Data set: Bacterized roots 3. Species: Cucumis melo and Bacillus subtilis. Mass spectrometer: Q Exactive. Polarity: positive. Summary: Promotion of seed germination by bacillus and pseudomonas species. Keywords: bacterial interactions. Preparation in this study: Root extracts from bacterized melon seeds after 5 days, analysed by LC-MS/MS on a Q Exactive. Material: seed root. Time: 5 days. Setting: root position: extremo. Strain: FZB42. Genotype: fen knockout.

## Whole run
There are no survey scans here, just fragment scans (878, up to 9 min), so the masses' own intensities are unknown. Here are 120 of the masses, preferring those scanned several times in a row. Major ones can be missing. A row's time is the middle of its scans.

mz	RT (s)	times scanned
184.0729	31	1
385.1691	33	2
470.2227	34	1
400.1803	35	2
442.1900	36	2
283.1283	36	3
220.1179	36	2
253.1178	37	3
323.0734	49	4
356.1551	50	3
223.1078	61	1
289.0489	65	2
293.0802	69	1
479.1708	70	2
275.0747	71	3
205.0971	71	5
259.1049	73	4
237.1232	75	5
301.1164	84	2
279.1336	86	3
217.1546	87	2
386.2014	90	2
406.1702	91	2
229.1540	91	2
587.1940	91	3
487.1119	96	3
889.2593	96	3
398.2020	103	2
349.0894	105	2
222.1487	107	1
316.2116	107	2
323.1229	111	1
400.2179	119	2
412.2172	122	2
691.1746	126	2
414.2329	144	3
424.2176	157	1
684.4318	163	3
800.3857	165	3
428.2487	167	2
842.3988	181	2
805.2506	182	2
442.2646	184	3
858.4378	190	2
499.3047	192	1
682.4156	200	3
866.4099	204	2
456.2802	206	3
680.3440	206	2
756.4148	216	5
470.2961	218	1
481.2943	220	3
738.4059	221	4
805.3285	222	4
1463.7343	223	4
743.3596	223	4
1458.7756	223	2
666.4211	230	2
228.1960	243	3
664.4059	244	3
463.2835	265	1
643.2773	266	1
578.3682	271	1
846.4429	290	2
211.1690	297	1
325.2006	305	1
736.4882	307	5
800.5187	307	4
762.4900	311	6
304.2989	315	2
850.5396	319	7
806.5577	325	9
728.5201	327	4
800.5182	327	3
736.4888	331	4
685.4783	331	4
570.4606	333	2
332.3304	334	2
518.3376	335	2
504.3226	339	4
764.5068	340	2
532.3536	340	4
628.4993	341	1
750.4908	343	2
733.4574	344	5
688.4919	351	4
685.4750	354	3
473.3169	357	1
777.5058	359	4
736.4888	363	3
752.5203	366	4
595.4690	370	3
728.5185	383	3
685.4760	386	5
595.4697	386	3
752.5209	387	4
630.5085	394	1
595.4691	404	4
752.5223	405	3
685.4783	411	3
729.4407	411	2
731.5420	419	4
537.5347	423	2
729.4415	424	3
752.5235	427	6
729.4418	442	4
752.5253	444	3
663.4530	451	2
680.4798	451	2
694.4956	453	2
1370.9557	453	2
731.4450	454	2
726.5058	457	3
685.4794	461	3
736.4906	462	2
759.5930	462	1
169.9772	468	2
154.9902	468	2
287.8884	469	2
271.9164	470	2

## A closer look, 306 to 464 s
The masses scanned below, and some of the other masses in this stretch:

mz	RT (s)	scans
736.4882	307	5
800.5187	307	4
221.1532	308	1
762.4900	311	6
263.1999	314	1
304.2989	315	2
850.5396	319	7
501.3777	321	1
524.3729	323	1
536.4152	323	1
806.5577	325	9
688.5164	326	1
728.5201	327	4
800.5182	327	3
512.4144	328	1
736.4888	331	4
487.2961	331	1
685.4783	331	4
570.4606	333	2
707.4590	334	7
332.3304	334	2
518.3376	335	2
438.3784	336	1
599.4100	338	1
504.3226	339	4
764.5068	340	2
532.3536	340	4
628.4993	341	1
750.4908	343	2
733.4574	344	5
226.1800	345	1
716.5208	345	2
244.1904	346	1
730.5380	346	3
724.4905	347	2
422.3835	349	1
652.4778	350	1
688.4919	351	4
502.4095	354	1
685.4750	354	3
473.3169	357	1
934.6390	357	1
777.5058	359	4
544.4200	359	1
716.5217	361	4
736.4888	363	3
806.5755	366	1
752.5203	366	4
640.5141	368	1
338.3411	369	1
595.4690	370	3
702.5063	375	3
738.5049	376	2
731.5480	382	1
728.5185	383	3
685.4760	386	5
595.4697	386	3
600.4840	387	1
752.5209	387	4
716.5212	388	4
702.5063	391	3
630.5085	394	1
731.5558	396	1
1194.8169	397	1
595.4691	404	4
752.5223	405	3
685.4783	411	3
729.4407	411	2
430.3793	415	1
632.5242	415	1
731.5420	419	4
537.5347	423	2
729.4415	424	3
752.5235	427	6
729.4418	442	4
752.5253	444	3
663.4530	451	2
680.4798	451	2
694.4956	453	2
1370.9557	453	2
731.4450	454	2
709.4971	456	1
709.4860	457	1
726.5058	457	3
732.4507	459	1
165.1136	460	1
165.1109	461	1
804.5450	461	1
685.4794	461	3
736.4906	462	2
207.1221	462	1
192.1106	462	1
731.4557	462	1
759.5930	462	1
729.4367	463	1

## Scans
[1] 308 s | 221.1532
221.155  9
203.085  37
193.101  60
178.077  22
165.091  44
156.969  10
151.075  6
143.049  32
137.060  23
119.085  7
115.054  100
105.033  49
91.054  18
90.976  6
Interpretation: Ion C14H21O2+, likely [M+H]+ of C14H20O2; structure open.
Annotated peaks: 91.054: C7H7+ (C7H14O2 lost); 105.033: C7H5O+ (C7H16O lost); 115.054: C9H7+; 119.085: C9H11+ (C5H10O2 lost); 137.060: C8H9O2+ (C6H12 lost); 151.075: C9H11O2+ (C5H10 lost); 165.091: C10H13O2+ (C4H8 lost); 221.155: precursor

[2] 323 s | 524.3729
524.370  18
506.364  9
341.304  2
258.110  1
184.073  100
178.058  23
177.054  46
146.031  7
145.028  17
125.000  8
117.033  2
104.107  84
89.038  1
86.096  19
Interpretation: Tentative composition C26H55NO7P+. A better scan would help confirm this.
Annotated peaks: 86.096: C5H12N+; 104.107: C5H14NO+; 125.000: C2H6O4P+; 145.028: C9H5O2+; 177.054: C10H9O3+; 184.073: C5H15NO4P+; 524.370: precursor

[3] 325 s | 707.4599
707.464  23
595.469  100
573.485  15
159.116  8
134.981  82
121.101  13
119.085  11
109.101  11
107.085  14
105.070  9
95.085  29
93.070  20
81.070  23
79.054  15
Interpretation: Ion C38H69NaO8P+, likely [M+Na]+ of C38H69O8P; structure open. Likely class: Glycerophospholipids.
Annotated peaks: 79.054: C6H7+; 81.070: C6H9+; 93.070: C7H9+; 95.085: C7H11+; 105.070: C8H9+; 107.085: C8H11+; 109.101: C8H13+; 119.085: C9H11+; 121.101: C9H13+; 134.981: CH5NaO4P+; 159.116: C12H15+; 707.464: precursor

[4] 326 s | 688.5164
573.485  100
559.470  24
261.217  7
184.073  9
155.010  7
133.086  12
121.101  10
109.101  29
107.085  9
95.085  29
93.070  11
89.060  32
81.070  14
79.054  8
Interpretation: Tentative composition C34H74NO12+. A better scan would help confirm this.
Structure candidates for C34H70O12 [M+NH4]+, most likely first: CCCCCCCCCCCCOCCOCCOCCOCCOCCOCCOCCOCCOCCOCCOCCO, p=0.29; CCCCCCCCCCOCC(C)OCC(C)OCCOCCOCCOCCOCCOCCOCCOCCOCCO (in silico), p=0.04; none of these, p=0.67
Annotated peaks: 79.054: C6H7+; 81.070: C6H9+; 89.060: C4H9O2+; 93.070: C7H9+; 95.085: C7H11+; 107.085: C8H11+; 109.101: C8H13+; 121.101: C9H13+; 133.086: C6H13O3+

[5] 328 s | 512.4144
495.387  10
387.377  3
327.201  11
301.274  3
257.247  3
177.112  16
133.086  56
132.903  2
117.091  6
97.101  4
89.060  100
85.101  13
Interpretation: Likely Dodecylheptaglycol, CCCCCCCCCCCCOCCOCCOCCOCCOCCOCCOCCO or a close isomer (C26H54O8, [M+NH4]+). Likely class: Organooxygen compounds.
Annotated peaks: 85.101: C6H13+; 89.060: C4H9O2+; 117.091: C6H13O2+; 133.086: C6H13O3+; 177.112: C8H17O4+; 327.201: C14H31O8+ (C12H27N lost); 495.387: C26H55O8+ (NH3 lost)

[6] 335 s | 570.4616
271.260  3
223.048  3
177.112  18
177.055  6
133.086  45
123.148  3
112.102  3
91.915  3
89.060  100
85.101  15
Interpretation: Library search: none. Formula: undetermined. Fragments with one fitting formula: 133.086 C6H13O3+, 89.060 C4H9O2+, 85.101 C6H13+. Often a marker: 133.086 (polyethylene glycol unit), 89.060 (polyethylene glycol unit); isomers are possible.

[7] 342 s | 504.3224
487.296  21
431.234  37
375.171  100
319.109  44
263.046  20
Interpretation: [M+NH4]+ of C29H43O4P; best candidate, uncertain: CC(C)(C)c1cc2c(c(C(C)(C)C)c1)OP(=O)(O)Oc1c(cc(C(C)(C)C)cc1C(C)(C)C)C2.
Structure candidates for C29H43O4P [M+NH4]+, most likely first: CC(C)(C)c1cc2c(c(C(C)(C)C)c1)OP(=O)(O)Oc1c(cc(C(C)(C)C)cc1C(C)(C)C)C2, p=0.63; none of these, p=0.37
Annotated peaks: 263.046: C13H12O4P+; 319.109: C17H20O4P+ (C12H27N lost); 375.171: C21H28O4P+ (C8H19N lost); 431.234: C25H36O4P+ (C4H11N lost); 487.296: C29H44O4P+ (NH3 lost)

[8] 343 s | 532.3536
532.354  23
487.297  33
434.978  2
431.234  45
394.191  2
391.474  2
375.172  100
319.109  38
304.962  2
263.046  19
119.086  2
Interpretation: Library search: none. Ranked ion formulas (unconfirmed): C31H51NO4P+ 0.15. Precursor loses C2H7N to 487.297.

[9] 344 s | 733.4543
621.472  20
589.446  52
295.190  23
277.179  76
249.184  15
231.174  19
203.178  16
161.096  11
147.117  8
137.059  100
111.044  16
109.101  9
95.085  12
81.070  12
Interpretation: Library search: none. Ranked ion formulas (unconfirmed): C41H65O11+ 0.14; C40H66N2O8P+ 0.09. Fragments with one fitting formula: 147.117 C11H15+, 111.044 C6H7O2+, 109.101 C8H13+, 95.085 C7H11+, 81.070 C6H9+.

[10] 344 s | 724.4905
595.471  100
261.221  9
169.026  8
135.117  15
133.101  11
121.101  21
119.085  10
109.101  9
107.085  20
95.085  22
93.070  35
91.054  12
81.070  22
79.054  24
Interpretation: Tentative composition C38H72NNaO8P+. Another ion of the same compound would help confirm this.
Annotated peaks: 79.054: C6H7+; 81.070: C6H9+; 91.054: C7H7+; 93.070: C7H9+; 95.085: C7H11+; 107.085: C8H11+; 109.101: C8H13+; 119.085: C9H11+; 121.101: C9H13+; 133.101: C10H13+; 135.117: C10H15+; 261.221: C18H29O+

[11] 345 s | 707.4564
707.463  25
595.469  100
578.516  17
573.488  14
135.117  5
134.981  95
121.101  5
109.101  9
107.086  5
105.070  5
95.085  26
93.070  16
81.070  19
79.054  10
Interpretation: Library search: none. Formula: undetermined. Fragments with one fitting formula: 135.117 C10H15+, 121.101 C9H13+, 109.101 C8H13+, 107.086 C8H11+, 95.085 C7H11+, 93.070 C7H9+, 81.070 C6H9+, 79.054 C6H7+.

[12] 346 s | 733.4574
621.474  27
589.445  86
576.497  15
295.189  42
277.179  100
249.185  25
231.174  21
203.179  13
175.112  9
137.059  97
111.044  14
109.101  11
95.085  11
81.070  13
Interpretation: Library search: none. Formula: undetermined. Fragments with one fitting formula: 111.044 C6H7O2+, 109.101 C8H13+, 95.085 C7H11+, 81.070 C6H9+.

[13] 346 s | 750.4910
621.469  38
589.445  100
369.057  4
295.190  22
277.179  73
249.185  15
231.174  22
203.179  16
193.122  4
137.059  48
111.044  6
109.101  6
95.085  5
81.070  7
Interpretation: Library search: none. Ranked ion formulas (unconfirmed): C43H69NNaO8+ 0.09. Fragments with one fitting formula: 111.044 C6H7O2+, 109.101 C8H13+, 81.070 C6H9+.

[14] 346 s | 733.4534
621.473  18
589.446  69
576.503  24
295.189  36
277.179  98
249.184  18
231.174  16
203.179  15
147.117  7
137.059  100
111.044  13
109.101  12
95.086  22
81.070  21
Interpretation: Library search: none. Ranked ion formulas (unconfirmed): C41H65O11+ 0.24. Fragments with one fitting formula: 147.117 C11H15+, 111.044 C6H7O2+, 109.101 C8H13+, 95.086 C7H11+, 81.070 C6H9+.

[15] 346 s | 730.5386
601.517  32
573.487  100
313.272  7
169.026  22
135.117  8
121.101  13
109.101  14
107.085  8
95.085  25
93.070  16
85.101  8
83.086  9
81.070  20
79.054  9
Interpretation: Ion C40H77NO8P+, likely [M+NH4]+ of C40H73O8P; structure open. Likely class: Glycerophospholipids.
Structure candidates for C40H73O8P [M+NH4]+, most likely first: CCC=CCC=CCC=CCCCCCCCCCC(=O)OC(COC(=O)CCCCCCCCCCCCCCC)COP(=O)(O)OC, p=0.10; CCC=CCC=CCC=CCCCCCCCC(=O)OC(COC(=O)CCCCCCCCCCCCCCC)COP(=O)(O)OCCC (in silico), p=0.05; CCC=CCC=CCC=CCCCCCCCC(=O)OC(COC(=O)CCCCCCCCCCCCCCCCC)COP(=O)(O)OC, p=0.04; none of these, p=0.81
Annotated peaks: 79.054: C6H7+; 81.070: C6H9+; 83.086: C6H11+; 85.101: C6H13+; 93.070: C7H9+; 95.085: C7H11+; 107.085: C8H11+; 109.101: C8H13+; 121.101: C9H13+; 135.117: C10H15+; 169.026: C4H10O5P+; 313.272: C19H37O3+; 573.487: C37H65O4+; 601.517: C39H69O4+

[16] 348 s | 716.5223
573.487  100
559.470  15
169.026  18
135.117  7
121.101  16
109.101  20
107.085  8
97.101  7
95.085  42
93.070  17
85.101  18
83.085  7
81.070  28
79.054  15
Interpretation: Ion C39H75NO8P+, likely [M+NH4]+ of C39H71O8P; structure open. Likely class: Glycerophospholipids.
Annotated peaks: 79.054: C6H7+; 81.070: C6H9+; 83.085: C6H11+; 85.101: C6H13+; 93.070: C7H9+; 95.085: C7H11+; 97.101: C7H13+; 107.085: C8H11+; 109.101: C8H13+; 121.101: C9H13+; 135.117: C10H15+; 169.026: C4H10O5P+; 559.470: C36H63O4+; 573.487: C37H65O4+

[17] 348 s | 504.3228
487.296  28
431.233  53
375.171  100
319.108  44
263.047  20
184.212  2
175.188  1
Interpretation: [M+NH4]+ of C29H43O4P; best candidate, uncertain: CC(C)(C)c1cc2c(c(C(C)(C)C)c1)OP(=O)(O)Oc1c(cc(C(C)(C)C)cc1C(C)(C)C)C2.
Structure candidates for C29H43O4P [M+NH4]+, most likely first: CC(C)(C)c1cc2c(c(C(C)(C)C)c1)OP(=O)(O)Oc1c(cc(C(C)(C)C)cc1C(C)(C)C)C2, p=0.63; none of these, p=0.37
Annotated peaks: 263.047: C13H12O4P+; 319.108: C17H20O4P+ (C12H27N lost); 375.171: C21H28O4P+ (C8H19N lost); 431.233: C25H36O4P+ (C4H11N lost); 487.296: C29H44O4P+ (NH3 lost)

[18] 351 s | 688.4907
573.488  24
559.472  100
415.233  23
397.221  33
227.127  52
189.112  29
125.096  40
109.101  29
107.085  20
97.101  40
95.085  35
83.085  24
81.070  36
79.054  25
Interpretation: Tentative composition C37H71NO8P+. Likely class: Glycerophospholipids. A better scan would help confirm this.
Annotated peaks: 79.054: C6H7+; 81.070: C6H9+; 83.085: C6H11+; 95.085: C7H11+; 97.101: C7H13+; 107.085: C8H11+; 109.101: C8H13+; 125.096: C8H13O+; 189.112: C9H17O4+; 227.127: C12H19O4+; 559.472: C36H63O4+

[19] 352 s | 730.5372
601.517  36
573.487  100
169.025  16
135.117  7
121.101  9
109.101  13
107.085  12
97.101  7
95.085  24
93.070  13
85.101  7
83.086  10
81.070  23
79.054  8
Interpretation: Ion C40H77NO8P+, likely [M+NH4]+ of C40H73O8P; structure open. Likely class: Glycerophospholipids.
Structure candidates for C40H73O8P [M+NH4]+, most likely first: CCC=CCC=CCC=CCCCCCCCCCC(=O)OC(COC(=O)CCCCCCCCCCCCCCC)COP(=O)(O)OC, p=0.10; CCC=CCC=CCC=CCCCCCCCC(=O)OC(COC(=O)CCCCCCCCCCCCCCC)COP(=O)(O)OCCC (in silico), p=0.05; CCC=CCC=CCC=CCCCCCCCC(=O)OC(COC(=O)CCCCCCCCCCCCCCCCC)COP(=O)(O)OC, p=0.04; none of these, p=0.81
Annotated peaks: 79.054: C6H7+; 81.070: C6H9+; 83.086: C6H11+; 85.101: C6H13+; 93.070: C7H9+; 95.085: C7H11+; 97.101: C7H13+; 107.085: C8H11+; 109.101: C8H13+; 121.101: C9H13+; 135.117: C10H15+; 169.025: C4H10O5P+; 573.487: C37H65O4+; 601.517: C39H69O4+

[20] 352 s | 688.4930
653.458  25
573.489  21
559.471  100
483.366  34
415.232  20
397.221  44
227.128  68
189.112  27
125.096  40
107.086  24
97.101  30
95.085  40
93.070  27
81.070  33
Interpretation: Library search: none. Ranked ion formulas (unconfirmed): C37H71NO8P+ 0.18. Fragments with one fitting formula: 125.096 C8H13O+, 107.086 C8H11+, 97.101 C7H13+, 95.085 C7H11+, 93.070 C7H9+, 81.070 C6H9+.

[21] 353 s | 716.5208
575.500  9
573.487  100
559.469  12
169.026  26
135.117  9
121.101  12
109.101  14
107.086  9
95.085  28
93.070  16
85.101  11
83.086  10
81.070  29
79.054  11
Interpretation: Ion C39H75NO8P+, likely [M+NH4]+ of C39H71O8P; structure open. Likely class: Glycerophospholipids.
Annotated peaks: 79.054: C6H7+; 81.070: C6H9+; 83.086: C6H11+; 85.101: C6H13+; 93.070: C7H9+; 95.085: C7H11+; 107.086: C8H11+; 109.101: C8H13+; 121.101: C9H13+; 135.117: C10H15+; 169.026: C4H10O5P+; 559.469: C36H63O4+; 573.487: C37H65O4+; 575.500: C37H67O4+ (C2H8NO4P lost)

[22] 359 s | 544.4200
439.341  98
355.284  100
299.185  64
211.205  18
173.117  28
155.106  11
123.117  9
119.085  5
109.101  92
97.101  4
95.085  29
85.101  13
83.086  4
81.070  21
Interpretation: Tentative composition C30H58NO7+.
Annotated peaks: 81.070: C6H9+; 83.086: C6H11+; 85.101: C6H13+; 95.085: C7H11+; 97.101: C7H13+; 109.101: C8H13+; 119.085: C9H11+; 123.117: C9H15+; 155.106: C9H15O2+; 173.117: C9H17O3+; 211.205: C14H27O+; 299.185: C16H27O5+; 355.284: C21H39O4+ (C9H19NO3 lost); 439.341: C26H47O5+ (C4H11NO2 lost)

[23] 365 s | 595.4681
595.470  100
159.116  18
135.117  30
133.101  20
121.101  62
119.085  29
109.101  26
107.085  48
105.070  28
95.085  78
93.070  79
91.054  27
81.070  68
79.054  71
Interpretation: Tentative composition C39H63O4+.
Annotated peaks: 79.054: C6H7+; 81.070: C6H9+; 91.054: C7H7+; 93.070: C7H9+; 95.085: C7H11+; 105.070: C8H9+; 107.085: C8H11+; 109.101: C8H13+; 119.085: C9H11+; 121.101: C9H13+; 133.101: C10H13+; 135.117: C10H15+; 159.116: C12H15+; 595.470: precursor

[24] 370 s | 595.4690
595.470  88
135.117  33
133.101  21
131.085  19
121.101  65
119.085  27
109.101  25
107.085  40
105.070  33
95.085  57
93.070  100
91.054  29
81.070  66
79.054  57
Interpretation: The ion is C39H63O4+. Likely class: Glycerolipids.
Annotated peaks: 79.054: C6H7+; 81.070: C6H9+; 91.054: C7H7+; 93.070: C7H9+; 95.085: C7H11+; 105.070: C8H9+; 107.085: C8H11+; 109.101: C8H13+; 119.085: C9H11+; 121.101: C9H13+; 131.085: C10H11+; 133.101: C10H13+; 135.117: C10H15+; 595.470: precursor

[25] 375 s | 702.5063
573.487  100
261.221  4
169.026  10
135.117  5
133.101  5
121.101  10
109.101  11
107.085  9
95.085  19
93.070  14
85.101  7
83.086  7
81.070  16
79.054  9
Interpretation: The ion is C38H73NO8P+.
Annotated peaks: 79.054: C6H7+; 81.070: C6H9+; 83.086: C6H11+; 85.101: C6H13+; 93.070: C7H9+; 95.085: C7H11+; 107.085: C8H11+; 109.101: C8H13+; 121.101: C9H13+; 133.101: C10H13+; 135.117: C10H15+; 169.026: C4H10O5P+; 261.221: C18H29O+; 573.487: C37H65O4+

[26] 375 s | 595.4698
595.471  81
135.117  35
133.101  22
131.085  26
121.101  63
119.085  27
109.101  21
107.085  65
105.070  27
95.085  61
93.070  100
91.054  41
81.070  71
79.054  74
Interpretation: The ion is C39H63O4+. Likely class: Glycerolipids.
Annotated peaks: 79.054: C6H7+; 81.070: C6H9+; 91.054: C7H7+; 93.070: C7H9+; 95.085: C7H11+; 105.070: C8H9+; 107.085: C8H11+; 109.101: C8H13+; 119.085: C9H11+; 121.101: C9H13+; 131.085: C10H11+; 133.101: C10H13+; 135.117: C10H15+; 595.471: precursor

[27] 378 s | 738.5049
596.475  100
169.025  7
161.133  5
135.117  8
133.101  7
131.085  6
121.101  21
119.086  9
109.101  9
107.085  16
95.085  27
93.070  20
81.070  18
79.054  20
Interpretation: The ion is C39H74NNaO8P+. Another ion of the same compound would help confirm this.
Annotated peaks: 79.054: C6H7+; 81.070: C6H9+; 93.070: C7H9+; 95.085: C7H11+; 107.085: C8H11+; 109.101: C8H13+; 119.086: C9H11+; 121.101: C9H13+; 131.085: C10H11+; 133.101: C10H13+; 135.117: C10H15+; 161.133: C12H17+; 596.475: C33H68NNaO4P+ (C6H6O4 lost)

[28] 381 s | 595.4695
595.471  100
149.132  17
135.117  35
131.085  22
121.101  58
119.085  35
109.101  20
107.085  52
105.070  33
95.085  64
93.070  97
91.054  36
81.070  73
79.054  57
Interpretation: The ion is C39H63O4+.
Annotated peaks: 79.054: C6H7+; 81.070: C6H9+; 91.054: C7H7+; 93.070: C7H9+; 95.085: C7H11+; 105.070: C8H9+; 107.085: C8H11+; 109.101: C8H13+; 119.085: C9H11+; 121.101: C9H13+; 131.085: C10H11+; 135.117: C10H15+; 149.132: C11H17+; 595.471: precursor

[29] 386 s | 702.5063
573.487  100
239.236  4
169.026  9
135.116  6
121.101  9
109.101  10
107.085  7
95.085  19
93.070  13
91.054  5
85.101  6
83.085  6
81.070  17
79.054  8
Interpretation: The ion is C38H73NO8P+. Likely class: Glycerophospholipids.
Annotated peaks: 79.054: C6H7+; 81.070: C6H9+; 83.085: C6H11+; 85.101: C6H13+; 91.054: C7H7+; 93.070: C7H9+; 95.085: C7H11+; 107.085: C8H11+; 109.101: C8H13+; 121.101: C9H13+; 135.116: C10H15+; 169.026: C4H10O5P+; 573.487: C37H65O4+

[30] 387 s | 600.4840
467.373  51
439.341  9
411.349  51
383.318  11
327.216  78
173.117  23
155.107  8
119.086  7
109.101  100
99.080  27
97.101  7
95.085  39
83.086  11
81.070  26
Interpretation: Tentative composition C34H66NO7+.
Annotated peaks: 81.070: C6H9+; 83.086: C6H11+; 95.085: C7H11+; 97.101: C7H13+; 99.080: C6H11O+; 109.101: C8H13+; 119.086: C9H11+; 155.107: C9H15O2+; 173.117: C9H17O3+; 327.216: C18H31O5+; 439.341: C26H47O5+ (C8H19NO2 lost); 467.373: C28H51O5+ (C6H15NO2 lost)

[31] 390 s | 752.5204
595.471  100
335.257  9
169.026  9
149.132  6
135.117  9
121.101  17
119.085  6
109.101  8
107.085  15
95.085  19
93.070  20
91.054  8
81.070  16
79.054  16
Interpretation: The ion is C42H75NO8P+.
Annotated peaks: 79.054: C6H7+; 81.070: C6H9+; 91.054: C7H7+; 93.070: C7H9+; 95.085: C7H11+; 107.085: C8H11+; 109.101: C8H13+; 119.085: C9H11+; 121.101: C9H13+; 135.117: C10H15+; 149.132: C11H17+; 169.026: C4H10O5P+; 335.257: C21H35O3+

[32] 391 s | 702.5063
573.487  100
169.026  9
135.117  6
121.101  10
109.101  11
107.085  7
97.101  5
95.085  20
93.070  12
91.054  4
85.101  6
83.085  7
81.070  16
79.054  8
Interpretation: The ion is C38H73NO8P+. Likely class: Glycerophospholipids.
Annotated peaks: 79.054: C6H7+; 81.070: C6H9+; 83.085: C6H11+; 85.101: C6H13+; 91.054: C7H7+; 93.070: C7H9+; 95.085: C7H11+; 97.101: C7H13+; 107.085: C8H11+; 109.101: C8H13+; 121.101: C9H13+; 135.117: C10H15+; 169.026: C4H10O5P+; 573.487: C37H65O4+

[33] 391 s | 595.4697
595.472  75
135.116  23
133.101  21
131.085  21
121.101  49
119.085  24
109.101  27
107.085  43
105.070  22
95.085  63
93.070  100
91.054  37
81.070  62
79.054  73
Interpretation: The ion is C39H63O4+. Likely class: Glycerolipids.
Annotated peaks: 79.054: C6H7+; 81.070: C6H9+; 91.054: C7H7+; 93.070: C7H9+; 95.085: C7H11+; 105.070: C8H9+; 107.085: C8H11+; 109.101: C8H13+; 119.085: C9H11+; 121.101: C9H13+; 131.085: C10H11+; 133.101: C10H13+; 135.116: C10H15+; 595.472: precursor

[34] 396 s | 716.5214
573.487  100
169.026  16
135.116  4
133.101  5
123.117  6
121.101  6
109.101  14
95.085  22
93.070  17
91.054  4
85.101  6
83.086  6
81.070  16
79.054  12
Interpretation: The ion is C39H75NO8P+.
Annotated peaks: 79.054: C6H7+; 81.070: C6H9+; 83.086: C6H11+; 85.101: C6H13+; 93.070: C7H9+; 95.085: C7H11+; 109.101: C8H13+; 121.101: C9H13+; 123.117: C9H15+; 133.101: C10H13+; 135.116: C10H15+; 169.026: C4H10O5P+; 573.487: C37H65O4+

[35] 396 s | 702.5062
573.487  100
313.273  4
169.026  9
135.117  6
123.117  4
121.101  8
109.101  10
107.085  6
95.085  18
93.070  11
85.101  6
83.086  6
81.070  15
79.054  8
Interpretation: The ion is C38H73NO8P+. Likely class: Glycerophospholipids.
Annotated peaks: 79.054: C6H7+; 81.070: C6H9+; 83.086: C6H11+; 85.101: C6H13+; 93.070: C7H9+; 95.085: C7H11+; 107.085: C8H11+; 109.101: C8H13+; 121.101: C9H13+; 123.117: C9H15+; 135.117: C10H15+; 169.026: C4H10O5P+; 313.273: C19H37O3+; 573.487: C37H65O4+

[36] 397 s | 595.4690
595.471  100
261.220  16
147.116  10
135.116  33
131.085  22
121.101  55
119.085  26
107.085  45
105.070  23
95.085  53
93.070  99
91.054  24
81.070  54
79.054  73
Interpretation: The ion is C39H63O4+. Likely class: Glycerolipids.
Annotated peaks: 79.054: C6H7+; 81.070: C6H9+; 91.054: C7H7+; 93.070: C7H9+; 95.085: C7H11+; 105.070: C8H9+; 107.085: C8H11+; 119.085: C9H11+; 121.101: C9H13+; 131.085: C10H11+; 135.116: C10H15+; 147.116: C11H15+; 261.220: C18H29O+; 595.471: precursor

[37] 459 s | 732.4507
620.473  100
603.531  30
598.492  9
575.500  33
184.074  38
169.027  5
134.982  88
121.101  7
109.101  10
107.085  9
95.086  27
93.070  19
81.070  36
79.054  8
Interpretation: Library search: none. Formula: undetermined. Fragments with one fitting formula: 121.101 C9H13+, 109.101 C8H13+, 107.085 C8H11+, 95.086 C7H11+, 93.070 C7H9+, 81.070 C6H9+, 79.054 C6H7+.

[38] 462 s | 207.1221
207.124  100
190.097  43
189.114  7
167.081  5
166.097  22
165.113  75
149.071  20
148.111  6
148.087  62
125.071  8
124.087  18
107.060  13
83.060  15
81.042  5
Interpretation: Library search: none. Formula: undetermined. Fragments with one fitting formula: 166.097 C8H12N3O+, 165.113 C8H13N4+, 148.087 C8H10N3+, 125.071 C6H9N2O+, 124.087 C6H10N3+, 107.060 C6H7N2+, 83.060 C4H7N2+.

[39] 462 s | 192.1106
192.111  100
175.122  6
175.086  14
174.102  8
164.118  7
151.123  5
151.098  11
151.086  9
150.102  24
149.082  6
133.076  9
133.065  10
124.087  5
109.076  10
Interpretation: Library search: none. Formula: undetermined. Fragments with one fitting formula: 151.098 C7H11N4+, 150.102 C8H12N3+, 149.082 C7H9N4+, 124.087 C6H10N3+, 109.076 C6H9N2+.

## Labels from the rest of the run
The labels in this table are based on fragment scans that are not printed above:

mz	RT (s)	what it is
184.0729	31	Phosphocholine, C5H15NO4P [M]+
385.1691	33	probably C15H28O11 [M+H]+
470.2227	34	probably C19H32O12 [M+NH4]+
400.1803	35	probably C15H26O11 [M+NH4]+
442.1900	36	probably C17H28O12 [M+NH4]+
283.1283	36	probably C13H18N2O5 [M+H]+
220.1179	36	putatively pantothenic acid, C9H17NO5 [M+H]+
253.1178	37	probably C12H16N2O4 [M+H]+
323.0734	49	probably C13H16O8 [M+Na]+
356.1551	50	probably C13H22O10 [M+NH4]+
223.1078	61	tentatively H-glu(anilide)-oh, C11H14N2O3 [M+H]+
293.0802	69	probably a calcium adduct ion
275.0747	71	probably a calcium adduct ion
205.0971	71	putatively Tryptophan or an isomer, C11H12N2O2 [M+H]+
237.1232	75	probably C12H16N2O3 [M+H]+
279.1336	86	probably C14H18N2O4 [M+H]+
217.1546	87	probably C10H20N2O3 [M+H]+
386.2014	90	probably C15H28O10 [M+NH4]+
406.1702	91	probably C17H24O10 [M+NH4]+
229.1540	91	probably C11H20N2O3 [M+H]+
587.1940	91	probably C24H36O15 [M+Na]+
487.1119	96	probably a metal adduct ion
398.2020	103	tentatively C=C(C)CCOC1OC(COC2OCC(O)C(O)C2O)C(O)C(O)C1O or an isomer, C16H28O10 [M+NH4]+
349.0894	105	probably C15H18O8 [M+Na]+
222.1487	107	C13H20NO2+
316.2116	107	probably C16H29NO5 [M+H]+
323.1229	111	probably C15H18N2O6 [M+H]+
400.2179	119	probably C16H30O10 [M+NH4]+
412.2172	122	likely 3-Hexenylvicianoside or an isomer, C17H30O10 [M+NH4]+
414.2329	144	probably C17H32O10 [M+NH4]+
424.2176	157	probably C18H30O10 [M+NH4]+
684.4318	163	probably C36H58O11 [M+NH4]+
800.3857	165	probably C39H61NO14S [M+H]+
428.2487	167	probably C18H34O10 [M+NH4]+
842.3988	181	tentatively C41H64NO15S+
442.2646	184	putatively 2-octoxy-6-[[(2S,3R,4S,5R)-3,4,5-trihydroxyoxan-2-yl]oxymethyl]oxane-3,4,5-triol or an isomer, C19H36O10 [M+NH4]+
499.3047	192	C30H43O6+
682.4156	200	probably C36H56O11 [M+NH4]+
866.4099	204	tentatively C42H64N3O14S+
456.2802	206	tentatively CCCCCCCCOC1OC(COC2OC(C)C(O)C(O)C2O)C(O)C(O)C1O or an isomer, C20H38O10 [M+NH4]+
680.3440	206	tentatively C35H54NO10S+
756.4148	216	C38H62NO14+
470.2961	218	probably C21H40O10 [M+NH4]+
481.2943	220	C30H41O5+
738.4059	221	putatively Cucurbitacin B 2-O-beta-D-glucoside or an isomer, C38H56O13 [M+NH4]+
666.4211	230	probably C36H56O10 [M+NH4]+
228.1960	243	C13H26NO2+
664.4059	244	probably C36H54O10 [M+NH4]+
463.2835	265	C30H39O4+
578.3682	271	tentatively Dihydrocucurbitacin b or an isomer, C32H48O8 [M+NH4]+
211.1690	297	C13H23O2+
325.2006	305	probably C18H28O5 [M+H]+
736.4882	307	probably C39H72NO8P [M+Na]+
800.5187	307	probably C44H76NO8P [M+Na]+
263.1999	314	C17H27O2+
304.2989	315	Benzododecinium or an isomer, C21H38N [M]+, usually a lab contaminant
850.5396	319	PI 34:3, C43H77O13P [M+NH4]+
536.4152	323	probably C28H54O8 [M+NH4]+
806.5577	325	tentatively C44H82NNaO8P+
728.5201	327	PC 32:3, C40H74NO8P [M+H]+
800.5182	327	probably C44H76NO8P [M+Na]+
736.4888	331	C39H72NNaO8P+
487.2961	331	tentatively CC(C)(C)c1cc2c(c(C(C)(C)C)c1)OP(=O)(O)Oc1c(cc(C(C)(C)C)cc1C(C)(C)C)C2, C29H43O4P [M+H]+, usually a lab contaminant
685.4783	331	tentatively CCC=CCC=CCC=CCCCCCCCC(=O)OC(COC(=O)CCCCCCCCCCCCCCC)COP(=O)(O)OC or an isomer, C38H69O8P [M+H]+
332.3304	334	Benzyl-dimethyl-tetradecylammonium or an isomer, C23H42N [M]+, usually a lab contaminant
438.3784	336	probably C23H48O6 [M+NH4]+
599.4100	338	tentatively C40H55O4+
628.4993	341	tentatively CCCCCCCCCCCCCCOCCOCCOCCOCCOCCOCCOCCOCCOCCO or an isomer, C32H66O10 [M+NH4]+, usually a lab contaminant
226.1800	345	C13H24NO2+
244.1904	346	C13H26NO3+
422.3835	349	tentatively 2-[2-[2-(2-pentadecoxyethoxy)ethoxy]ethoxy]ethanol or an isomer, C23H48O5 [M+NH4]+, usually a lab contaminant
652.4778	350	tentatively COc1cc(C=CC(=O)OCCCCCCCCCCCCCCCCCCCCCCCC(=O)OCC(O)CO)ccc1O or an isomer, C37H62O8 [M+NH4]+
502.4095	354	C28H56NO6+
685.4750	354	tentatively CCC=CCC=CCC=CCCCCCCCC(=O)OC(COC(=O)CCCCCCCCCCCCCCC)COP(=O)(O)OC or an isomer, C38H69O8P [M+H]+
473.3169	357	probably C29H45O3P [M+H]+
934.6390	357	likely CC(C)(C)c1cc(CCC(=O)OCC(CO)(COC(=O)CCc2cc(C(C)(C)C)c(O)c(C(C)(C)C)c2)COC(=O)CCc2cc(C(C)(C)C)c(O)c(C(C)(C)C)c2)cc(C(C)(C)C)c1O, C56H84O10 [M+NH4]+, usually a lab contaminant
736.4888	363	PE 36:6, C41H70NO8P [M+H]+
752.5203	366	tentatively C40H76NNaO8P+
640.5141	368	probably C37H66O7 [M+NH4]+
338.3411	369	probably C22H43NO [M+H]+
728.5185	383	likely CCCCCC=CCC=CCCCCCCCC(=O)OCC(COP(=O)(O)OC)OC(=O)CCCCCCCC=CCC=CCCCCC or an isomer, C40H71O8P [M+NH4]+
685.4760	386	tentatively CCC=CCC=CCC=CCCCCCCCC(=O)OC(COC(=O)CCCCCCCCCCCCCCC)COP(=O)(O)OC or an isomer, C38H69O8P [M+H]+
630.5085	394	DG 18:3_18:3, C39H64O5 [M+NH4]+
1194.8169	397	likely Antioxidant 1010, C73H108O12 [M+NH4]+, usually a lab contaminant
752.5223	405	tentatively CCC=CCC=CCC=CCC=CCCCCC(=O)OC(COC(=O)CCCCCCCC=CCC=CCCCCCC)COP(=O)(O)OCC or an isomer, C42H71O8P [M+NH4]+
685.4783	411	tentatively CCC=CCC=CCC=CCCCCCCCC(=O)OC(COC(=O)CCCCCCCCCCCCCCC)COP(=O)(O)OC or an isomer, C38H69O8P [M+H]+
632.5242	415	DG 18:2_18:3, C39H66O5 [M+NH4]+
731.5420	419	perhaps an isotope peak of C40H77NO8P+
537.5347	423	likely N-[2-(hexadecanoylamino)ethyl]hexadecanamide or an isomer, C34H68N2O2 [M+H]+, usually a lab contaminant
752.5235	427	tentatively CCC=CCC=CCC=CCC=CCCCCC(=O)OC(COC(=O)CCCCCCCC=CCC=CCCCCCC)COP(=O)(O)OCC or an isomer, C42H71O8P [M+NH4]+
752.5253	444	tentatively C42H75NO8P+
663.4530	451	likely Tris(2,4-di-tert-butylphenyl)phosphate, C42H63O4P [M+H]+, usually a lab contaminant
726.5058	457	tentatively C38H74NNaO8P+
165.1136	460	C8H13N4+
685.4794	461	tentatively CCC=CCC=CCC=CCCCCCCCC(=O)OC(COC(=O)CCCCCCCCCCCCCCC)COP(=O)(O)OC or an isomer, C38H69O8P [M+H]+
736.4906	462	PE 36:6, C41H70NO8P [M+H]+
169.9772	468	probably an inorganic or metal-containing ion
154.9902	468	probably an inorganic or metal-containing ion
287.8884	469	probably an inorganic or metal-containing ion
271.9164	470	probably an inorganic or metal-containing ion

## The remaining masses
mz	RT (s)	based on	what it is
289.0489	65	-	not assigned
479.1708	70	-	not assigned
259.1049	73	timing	probably [M+Na]+ of the molecule that gives 237.1232 (C12H16N2O3)
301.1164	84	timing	probably [M+Na]+ of the molecule that gives 279.1336 (C14H18N2O4)
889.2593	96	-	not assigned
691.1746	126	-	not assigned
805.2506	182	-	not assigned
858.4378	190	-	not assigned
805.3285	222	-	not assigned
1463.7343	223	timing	probably [2M+Na]+ of the molecule that gives 738.4059 (putatively Cucurbitacin B 2-O-beta-D-glucoside or an isomer)
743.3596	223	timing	probably [M+Na]+ of the molecule that gives 738.4059 (putatively Cucurbitacin B 2-O-beta-D-glucoside or an isomer)
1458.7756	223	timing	probably [2M+NH4]+ of the molecule that gives 738.4059 (putatively Cucurbitacin B 2-O-beta-D-glucoside or an isomer)
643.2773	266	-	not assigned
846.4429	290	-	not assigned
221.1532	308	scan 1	probably C14H20O2 [M+H]+
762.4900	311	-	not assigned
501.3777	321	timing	probably [M+H-H2O]+ of the molecule that gives 536.4152 (C28H54O8)
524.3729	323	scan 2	tentatively C26H55NO7P+
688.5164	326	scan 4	tentatively C34H74NO12+
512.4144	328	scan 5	likely Dodecylheptaglycol or an isomer, C26H54O8 [M+NH4]+, usually a lab contaminant
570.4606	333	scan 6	not assigned
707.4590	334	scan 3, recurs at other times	probably C38H69O8P [M+Na]+ (perhaps background, or a peak's tail)
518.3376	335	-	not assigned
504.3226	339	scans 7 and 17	tentatively CC(C)(C)c1cc2c(c(C(C)(C)C)c1)OP(=O)(O)Oc1c(cc(C(C)(C)C)cc1C(C)(C)C)C2, C29H43O4P [M+NH4]+, usually a lab contaminant
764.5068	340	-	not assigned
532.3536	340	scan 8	not assigned
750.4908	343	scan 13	not assigned
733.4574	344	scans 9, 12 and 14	not assigned
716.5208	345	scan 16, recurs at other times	probably C39H71O8P [M+NH4]+ (perhaps background, or a peak's tail)
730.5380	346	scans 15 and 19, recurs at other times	probably C40H73O8P [M+NH4]+ (perhaps background, or a peak's tail)
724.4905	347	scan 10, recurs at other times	tentatively C38H72NNaO8P+ (perhaps background, or a peak's tail)
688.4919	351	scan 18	tentatively C37H71NO8P+
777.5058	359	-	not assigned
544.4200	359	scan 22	tentatively C30H58NO7+
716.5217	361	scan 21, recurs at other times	probably C39H71O8P [M+NH4]+ (perhaps background, or a peak's tail)
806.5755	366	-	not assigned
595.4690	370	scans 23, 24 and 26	tentatively C39H63O4+
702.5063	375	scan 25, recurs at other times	C38H73NO8P+ (perhaps background, or a peak's tail)
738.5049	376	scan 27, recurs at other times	probably C39H74NNaO8P+ (perhaps background, or a peak's tail)
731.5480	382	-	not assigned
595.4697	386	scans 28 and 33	C39H63O4+
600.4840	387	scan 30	tentatively C34H66NO7+
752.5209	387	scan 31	C42H75NO8P+
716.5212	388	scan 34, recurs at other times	C39H75NO8P+ (perhaps background, or a peak's tail)
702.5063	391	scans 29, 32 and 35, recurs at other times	C38H73NO8P+ (perhaps background, or a peak's tail)
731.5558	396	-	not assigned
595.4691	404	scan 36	C39H63O4+
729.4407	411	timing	probably [M+2Na-H]+ of the molecule that gives 685.4783 (C38H69O8P)
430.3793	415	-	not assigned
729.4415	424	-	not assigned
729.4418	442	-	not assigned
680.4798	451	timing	probably [M+NH4]+ of the molecule that gives 663.4530 (likely Tris(2,4-di-tert-butylphenyl)phosphate), usually a lab contaminant
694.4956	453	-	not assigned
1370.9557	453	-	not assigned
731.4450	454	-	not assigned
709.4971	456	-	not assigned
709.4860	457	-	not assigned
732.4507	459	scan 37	not assigned
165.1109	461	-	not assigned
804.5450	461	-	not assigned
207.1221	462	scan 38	not assigned
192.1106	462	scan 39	not assigned
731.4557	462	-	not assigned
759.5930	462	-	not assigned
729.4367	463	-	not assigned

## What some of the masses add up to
- At 75 s, 2 masses probably come from one molecule, C12H16N2O3: 237.1232 [M+H]+ and 259.1049 [M+Na]+.
- At 86 s, 2 masses probably come from one molecule, C14H18N2O4: 279.1336 [M+H]+ and 301.1164 [M+Na]+.
- At 221 s, 4 masses probably come from one molecule, putatively Cucurbitacin B 2-O-beta-D-glucoside or an isomer (C38H56O13): 738.4059 [M+NH4]+, 743.3596 [M+Na]+, 1463.7343 [2M+Na]+ and 1458.7756 [2M+NH4]+.
- At 323 s, 2 masses probably come from one molecule, C28H54O8: 536.4152 [M+NH4]+ and 501.3777 [M+H-H2O]+.
- At 411 s, 2 masses probably come from one molecule, tentatively CCC=CCC=CCC=CCCCCCCCC(=O)OC(COC(=O)CCCCCCCCCCCCCCC)COP(=O)(O)OC or an isomer (C38H69O8P): 685.4783 [M+H]+ and 729.4407 [M+2Na-H]+.
- At 451 s, 2 masses probably come from one molecule, likely Tris(2,4-di-tert-butylphenyl)phosphate (C42H63O4P), usually a lab contaminant: 663.4530 [M+H]+ and 680.4798 [M+NH4]+.